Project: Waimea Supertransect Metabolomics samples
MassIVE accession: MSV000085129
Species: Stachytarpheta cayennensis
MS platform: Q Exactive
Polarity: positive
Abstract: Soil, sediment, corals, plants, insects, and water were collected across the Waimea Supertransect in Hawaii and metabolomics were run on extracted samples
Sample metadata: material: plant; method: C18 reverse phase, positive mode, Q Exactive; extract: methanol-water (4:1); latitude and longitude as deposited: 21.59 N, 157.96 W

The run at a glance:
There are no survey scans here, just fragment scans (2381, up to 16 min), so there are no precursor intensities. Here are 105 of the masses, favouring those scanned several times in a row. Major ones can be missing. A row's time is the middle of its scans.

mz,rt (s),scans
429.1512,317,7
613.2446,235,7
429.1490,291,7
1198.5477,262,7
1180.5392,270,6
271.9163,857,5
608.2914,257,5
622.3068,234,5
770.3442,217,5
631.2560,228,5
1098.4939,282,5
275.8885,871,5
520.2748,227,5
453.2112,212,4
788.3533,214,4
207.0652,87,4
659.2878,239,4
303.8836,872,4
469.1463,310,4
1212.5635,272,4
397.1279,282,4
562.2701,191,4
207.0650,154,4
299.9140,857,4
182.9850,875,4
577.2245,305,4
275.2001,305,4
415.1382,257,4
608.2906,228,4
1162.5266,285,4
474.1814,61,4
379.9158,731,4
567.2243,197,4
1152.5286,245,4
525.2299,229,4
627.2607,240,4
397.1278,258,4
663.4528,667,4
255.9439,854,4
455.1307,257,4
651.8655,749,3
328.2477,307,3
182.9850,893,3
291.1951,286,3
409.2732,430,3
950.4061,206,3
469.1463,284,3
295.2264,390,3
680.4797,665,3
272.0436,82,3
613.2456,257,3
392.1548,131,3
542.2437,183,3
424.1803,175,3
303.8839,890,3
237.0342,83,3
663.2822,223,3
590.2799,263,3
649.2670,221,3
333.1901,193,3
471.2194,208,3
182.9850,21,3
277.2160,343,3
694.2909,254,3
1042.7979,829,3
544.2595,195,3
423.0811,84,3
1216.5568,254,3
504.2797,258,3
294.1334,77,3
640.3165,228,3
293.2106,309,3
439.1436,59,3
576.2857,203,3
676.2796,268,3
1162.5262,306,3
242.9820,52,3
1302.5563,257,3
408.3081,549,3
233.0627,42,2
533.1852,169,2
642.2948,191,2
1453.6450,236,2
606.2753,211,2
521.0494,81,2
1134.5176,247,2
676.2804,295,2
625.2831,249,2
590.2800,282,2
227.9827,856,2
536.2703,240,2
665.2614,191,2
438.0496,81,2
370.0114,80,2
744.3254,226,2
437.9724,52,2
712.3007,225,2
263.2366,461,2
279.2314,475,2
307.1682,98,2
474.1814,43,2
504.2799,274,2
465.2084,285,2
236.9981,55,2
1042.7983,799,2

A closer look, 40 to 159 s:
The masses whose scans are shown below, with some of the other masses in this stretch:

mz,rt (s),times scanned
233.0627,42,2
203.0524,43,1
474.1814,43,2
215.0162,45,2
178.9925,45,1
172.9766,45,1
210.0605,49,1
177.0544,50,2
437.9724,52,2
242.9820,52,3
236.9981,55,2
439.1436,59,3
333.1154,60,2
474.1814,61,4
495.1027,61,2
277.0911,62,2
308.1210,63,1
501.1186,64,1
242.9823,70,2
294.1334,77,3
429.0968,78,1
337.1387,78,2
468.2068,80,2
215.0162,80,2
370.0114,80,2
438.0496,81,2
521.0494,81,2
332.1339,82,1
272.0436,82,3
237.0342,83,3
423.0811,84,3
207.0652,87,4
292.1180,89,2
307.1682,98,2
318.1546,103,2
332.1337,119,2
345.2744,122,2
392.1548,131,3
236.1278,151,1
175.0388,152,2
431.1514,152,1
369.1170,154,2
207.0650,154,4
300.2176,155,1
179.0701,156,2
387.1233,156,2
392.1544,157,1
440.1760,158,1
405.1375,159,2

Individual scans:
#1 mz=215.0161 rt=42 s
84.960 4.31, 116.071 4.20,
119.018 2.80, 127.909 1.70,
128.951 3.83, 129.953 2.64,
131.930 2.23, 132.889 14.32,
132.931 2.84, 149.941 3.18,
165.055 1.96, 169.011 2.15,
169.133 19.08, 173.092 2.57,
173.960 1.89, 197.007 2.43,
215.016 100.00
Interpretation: Ion formula C6H8NaO7+; adduct and structure open.

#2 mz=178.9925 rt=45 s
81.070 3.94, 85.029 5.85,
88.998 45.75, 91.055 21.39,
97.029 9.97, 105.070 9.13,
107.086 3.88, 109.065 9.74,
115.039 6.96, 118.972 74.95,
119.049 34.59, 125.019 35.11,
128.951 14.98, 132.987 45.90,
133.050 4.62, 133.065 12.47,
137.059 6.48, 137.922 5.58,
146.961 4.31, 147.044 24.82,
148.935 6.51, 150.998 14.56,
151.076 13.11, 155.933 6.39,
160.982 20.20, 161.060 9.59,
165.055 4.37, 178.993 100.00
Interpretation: Precursor loses H2O to 160.982, CO to 150.998, CH2O2 to 132.987, C2H4O2 to 118.972. No confident formula. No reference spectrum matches.

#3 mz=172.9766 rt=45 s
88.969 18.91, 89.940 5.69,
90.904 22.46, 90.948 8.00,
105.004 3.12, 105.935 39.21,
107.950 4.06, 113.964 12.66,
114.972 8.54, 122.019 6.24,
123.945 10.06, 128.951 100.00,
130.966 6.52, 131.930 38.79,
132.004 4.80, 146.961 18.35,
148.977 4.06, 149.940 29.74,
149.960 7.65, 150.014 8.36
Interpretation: Reads as inorganic or metal-containing ion. Estimated probability 0.80.

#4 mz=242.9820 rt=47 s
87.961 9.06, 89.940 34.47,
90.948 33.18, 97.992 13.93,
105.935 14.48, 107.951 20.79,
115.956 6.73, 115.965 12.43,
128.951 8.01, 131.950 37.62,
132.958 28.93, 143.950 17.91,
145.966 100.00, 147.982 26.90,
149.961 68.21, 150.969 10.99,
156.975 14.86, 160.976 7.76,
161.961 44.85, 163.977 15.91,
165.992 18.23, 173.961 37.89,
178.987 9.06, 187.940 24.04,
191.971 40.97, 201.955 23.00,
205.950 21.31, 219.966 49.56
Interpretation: Reads as inorganic or metal-containing ion. Estimated probability 0.80.

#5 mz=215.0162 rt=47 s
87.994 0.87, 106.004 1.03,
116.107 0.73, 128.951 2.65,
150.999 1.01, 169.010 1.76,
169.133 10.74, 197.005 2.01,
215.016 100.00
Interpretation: Ion formula C6H8NaO7+; adduct and structure open.

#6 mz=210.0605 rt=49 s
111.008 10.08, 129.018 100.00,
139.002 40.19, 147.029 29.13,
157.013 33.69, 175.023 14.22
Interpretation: Citric acid, C6H8O7, [M+NH4]+, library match (level 2). SMILES O=C(O)CC(O)(CC(=O)O)C(=O)O. (Carboxylic acids and derivatives).
Peak assignments: 175.023: C6H7O6+; 157.013: C6H5O5+; 147.029: C5H7O5+; 129.018: C5H5O4+; 111.008: C5H3O3+

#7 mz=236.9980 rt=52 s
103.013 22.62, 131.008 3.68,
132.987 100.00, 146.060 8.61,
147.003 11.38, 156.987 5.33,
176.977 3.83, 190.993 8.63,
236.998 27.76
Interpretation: Reads as inorganic or metal-containing ion. This scan alone may not settle the call. Estimated probability 0.78.

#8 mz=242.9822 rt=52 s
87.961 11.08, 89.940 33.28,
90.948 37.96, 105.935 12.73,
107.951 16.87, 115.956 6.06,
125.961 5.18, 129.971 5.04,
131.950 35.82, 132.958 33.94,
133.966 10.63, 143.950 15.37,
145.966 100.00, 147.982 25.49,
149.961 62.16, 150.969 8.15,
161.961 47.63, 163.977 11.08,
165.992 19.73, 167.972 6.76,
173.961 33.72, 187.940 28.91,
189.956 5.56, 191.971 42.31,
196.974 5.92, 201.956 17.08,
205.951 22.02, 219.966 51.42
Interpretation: Reads as inorganic or metal-containing ion. Estimated probability 0.80.

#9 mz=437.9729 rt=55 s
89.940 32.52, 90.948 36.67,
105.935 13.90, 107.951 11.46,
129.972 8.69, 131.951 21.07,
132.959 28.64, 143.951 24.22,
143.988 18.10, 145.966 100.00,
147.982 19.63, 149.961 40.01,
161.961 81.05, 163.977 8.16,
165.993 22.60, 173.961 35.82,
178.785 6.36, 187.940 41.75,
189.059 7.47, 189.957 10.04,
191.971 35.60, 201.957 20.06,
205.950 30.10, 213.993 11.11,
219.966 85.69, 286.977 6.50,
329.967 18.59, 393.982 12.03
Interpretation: Reads as inorganic or metal-containing ion. Estimated probability 0.80.

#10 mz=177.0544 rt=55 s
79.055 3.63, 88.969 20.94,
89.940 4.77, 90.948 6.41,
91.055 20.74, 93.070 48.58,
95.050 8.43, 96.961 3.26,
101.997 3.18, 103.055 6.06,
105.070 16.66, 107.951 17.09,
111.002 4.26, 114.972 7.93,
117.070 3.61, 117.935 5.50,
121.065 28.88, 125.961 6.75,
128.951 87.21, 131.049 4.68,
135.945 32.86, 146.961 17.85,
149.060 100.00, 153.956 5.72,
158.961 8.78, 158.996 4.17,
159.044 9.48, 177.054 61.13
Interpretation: Ion formula probably C10H9O3+. Estimated probability 0.72.
Peak assignments: 177.054: C10H9O3+ precursor; 159.044: C10H7O2+; 149.060: C9H9O2+; 131.049: C9H7O+; 121.065: C8H9O+; 105.070: C8H9+; 103.055: C8H7+; 95.050: C6H7O+; 93.070: C7H9+; 91.055: C7H7+

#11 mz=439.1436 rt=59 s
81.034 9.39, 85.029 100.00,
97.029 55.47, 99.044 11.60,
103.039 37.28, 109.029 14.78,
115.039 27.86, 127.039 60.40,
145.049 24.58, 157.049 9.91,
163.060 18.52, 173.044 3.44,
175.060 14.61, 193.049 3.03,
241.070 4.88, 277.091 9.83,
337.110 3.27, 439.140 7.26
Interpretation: Ion formula probably C17H27O13+. Estimated probability 0.58.
Peak assignments: 439.140: C17H27O13+ precursor; 241.070: C11H13O6+; 175.060: C7H11O5+; 163.060: C6H11O5+; 157.049: C7H9O4+; 145.049: C6H9O4+; 127.039: C6H7O3+; 115.039: C5H7O3+; 109.029: C6H5O2+; 103.039: C4H7O3+; 99.044: C5H7O2+; 97.029: C5H5O2+; 85.029: C4H5O2+; 81.034: C5H5O+

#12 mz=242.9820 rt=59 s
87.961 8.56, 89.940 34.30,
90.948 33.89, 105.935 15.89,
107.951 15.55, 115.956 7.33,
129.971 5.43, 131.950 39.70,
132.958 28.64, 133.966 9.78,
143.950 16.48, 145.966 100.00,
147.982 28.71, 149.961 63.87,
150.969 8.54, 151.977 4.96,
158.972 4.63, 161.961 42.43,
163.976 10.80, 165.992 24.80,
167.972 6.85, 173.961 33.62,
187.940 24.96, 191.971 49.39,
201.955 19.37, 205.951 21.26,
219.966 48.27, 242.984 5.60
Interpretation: Reads as inorganic or metal-containing ion. Estimated probability 0.80.

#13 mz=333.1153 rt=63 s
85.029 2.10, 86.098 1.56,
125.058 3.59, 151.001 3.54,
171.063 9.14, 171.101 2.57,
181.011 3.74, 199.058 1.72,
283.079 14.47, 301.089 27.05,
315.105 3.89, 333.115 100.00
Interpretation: C12H22NaO9+; most likely C12H22O9 as [M+Na]+. No structure assigned. Estimated probability 0.77.
Peak assignments: 333.115: C12H22NaO9+ precursor; 315.105: C12H20NaO8+; 301.089: C11H18NaO8+; 199.058: C7H12NaO5+; 171.063: C6H12NaO4+; 125.058: C5H10NaO2+; 85.029: C4H5O2+

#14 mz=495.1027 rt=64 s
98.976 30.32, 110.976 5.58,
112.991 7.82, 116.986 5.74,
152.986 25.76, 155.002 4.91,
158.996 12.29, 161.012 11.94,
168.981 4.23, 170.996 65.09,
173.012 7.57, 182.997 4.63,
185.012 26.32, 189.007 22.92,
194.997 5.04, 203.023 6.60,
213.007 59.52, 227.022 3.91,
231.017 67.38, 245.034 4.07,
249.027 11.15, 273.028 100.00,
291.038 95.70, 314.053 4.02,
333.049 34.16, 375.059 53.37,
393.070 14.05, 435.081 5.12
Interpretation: Reads as metal adduct ion. Estimated probability 0.55.

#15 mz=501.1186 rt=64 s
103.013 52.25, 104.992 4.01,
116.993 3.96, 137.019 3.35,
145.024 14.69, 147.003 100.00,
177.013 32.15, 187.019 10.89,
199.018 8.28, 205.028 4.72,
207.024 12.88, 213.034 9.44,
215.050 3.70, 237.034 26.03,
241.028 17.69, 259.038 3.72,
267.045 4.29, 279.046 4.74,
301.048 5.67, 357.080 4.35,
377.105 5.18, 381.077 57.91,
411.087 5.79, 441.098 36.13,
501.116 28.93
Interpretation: Precursor loses C2H4O2 to 441.098, C12H20O10 to 177.013. No confident formula. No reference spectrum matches.

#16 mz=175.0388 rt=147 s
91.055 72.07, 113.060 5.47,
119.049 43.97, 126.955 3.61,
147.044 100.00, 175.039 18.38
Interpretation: Ion formula C10H7O3+; adduct and structure open. Estimated probability 1.00.
Peak assignments: 175.039: C10H7O3+ precursor; 147.044: C9H7O2+; 119.049: C8H7O+; 91.055: C7H7+

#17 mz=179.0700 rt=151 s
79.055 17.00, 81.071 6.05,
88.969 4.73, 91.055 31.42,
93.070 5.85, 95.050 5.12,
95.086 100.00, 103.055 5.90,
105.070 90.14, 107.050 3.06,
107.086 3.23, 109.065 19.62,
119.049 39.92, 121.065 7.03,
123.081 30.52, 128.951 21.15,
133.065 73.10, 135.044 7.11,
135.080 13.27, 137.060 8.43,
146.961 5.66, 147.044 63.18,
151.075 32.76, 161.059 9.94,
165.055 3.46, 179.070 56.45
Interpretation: Ion formula C10H11O3+; adduct and structure open. Estimated probability 1.00.
Peak assignments: 179.070: C10H11O3+ precursor; 161.059: C10H9O2+; 151.075: C9H11O2+; 147.044: C9H7O2+; 137.060: C8H9O2+; 135.080: C9H11O+; 135.044: C8H7O2+; 133.065: C9H9O+; 123.081: C8H11O+; 121.065: C8H9O+; 119.049: C8H7O+; 109.065: C7H9O+; 105.070: C8H9+; 103.055: C8H7+; 95.086: C7H11+; 95.050: C6H7O+; 93.070: C7H9+; 91.055: C7H7+; 81.071: C6H9+; 79.055: C6H7+

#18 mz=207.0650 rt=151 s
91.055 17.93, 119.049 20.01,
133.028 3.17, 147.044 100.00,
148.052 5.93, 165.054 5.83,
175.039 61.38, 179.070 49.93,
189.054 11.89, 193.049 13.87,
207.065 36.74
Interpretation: Ion formula C11H11O4+; adduct and structure open. Estimated probability 1.00.
Peak assignments: 207.065: C11H11O4+ precursor; 193.049: C10H9O4+; 189.054: C11H9O3+; 179.070: C10H11O3+; 175.039: C10H7O3+; 165.054: C9H9O3+; 147.044: C9H7O2+; 119.049: C8H7O+; 91.055: C7H7+

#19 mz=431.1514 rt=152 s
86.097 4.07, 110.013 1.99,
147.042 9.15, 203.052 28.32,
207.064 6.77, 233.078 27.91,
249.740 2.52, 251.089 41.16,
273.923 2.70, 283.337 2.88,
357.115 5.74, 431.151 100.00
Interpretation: C17H28NaO11+; most likely C17H28O11 as [M+Na]+. No structure assigned. Estimated probability 0.97. Likely class: Prenol lipids.
Peak assignments: 431.151: C17H28NaO11+ precursor; 357.115: C14H22NaO9+; 251.089: C11H16NaO5+; 233.078: C11H14NaO4+; 203.052: C6H12NaO6+; 147.042: C7H8NaO2+

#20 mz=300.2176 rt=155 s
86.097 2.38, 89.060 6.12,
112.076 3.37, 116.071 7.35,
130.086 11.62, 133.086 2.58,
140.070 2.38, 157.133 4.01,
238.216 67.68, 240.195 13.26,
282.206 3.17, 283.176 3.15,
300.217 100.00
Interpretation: Low-mass fragments fit 130.086 C6H12NO2+, 116.071 C5H10NO2+, 89.060 C4H9O2+. No confident formula. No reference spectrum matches.

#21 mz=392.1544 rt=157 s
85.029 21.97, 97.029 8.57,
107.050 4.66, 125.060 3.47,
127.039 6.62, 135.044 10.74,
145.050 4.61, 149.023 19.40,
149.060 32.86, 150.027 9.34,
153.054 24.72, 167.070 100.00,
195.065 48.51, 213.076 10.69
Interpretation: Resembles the [M+NH4]+ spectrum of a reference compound (COc1c(CCC(=O)O)cccc1OC1OC(CO)C(O)C(O)C1O, m/z 376.1602); the precursor differs by +O. Formula C16H22O10, [M+NH4]+. The formula is firmer than the structure.
Peak assignments: 213.076: C10H13O5+; 195.065: C10H11O4+; 167.070: C9H11O3+; 153.054: C8H9O3+; 149.060: C9H9O2+; 145.050: C6H9O4+; 135.044: C8H7O2+; 127.039: C6H7O3+; 125.060: C7H9O2+; 107.050: C7H7O+; 97.029: C5H5O2+; 85.029: C4H5O2+

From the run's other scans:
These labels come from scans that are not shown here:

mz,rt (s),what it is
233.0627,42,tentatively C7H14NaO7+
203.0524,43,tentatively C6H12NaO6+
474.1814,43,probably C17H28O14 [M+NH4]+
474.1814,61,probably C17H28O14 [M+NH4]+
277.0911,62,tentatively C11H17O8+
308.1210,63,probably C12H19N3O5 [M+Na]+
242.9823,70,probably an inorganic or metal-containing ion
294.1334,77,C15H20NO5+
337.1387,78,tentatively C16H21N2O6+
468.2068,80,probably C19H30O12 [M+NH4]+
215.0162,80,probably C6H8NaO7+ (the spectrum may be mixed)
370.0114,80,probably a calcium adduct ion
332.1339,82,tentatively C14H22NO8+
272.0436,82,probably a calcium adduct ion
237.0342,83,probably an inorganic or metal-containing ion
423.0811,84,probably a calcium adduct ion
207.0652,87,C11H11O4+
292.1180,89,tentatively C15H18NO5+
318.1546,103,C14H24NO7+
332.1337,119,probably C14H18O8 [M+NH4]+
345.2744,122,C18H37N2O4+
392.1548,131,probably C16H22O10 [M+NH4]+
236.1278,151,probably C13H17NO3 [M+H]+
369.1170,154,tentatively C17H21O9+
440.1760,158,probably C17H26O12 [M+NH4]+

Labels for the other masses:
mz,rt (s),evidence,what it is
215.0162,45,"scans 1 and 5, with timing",probably [M+Na]+ of the molecule that gives 210.0605 (putatively Citric acid)
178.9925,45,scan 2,unlabelled
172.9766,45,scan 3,probably an inorganic or metal-containing ion
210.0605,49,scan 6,"putatively Citric acid, C6H8O7 [M+NH4]+"
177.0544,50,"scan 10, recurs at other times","tentatively C10H9O3+ (perhaps background, or a peak's tail)"
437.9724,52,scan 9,probably an inorganic or metal-containing ion
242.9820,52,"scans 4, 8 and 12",probably an inorganic or metal-containing ion
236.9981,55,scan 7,probably an inorganic or metal-containing ion
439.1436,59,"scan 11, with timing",probably [M+H-H2O]+ of the molecule that gives 474.1814 (C17H28O14)
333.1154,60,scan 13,probably C12H22O9 [M+Na]+
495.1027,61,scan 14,probably a metal adduct ion
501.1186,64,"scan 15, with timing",probably [M+2Na-H]+ of the molecule that gives 474.1814 (C17H28O14)
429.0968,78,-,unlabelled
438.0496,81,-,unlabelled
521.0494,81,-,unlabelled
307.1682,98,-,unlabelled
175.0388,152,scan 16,C10H7O3+
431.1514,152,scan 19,probably C17H28O11 [M+Na]+
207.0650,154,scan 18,C11H11O4+
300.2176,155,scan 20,unlabelled
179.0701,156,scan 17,C10H11O3+
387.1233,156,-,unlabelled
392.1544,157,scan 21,probably C16H22O10 [M+NH4]+
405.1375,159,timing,probably [M+H-H2O]+ of the molecule that gives 440.1760 (C17H26O12)

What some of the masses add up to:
- At 49 s, 2 masses probably come from one molecule, putatively Citric acid (C6H8O7): 210.0605 [M+NH4]+ and 215.0162 [M+Na]+.
- At 61 s, 3 masses probably come from one molecule, C17H28O14: 474.1814 [M+NH4]+, 439.1436 [M+H-H2O]+ and 501.1186 [M+2Na-H]+.
- At 158 s, 2 masses probably come from one molecule, C17H26O12: 440.1760 [M+NH4]+ and 405.1375 [M+H-H2O]+.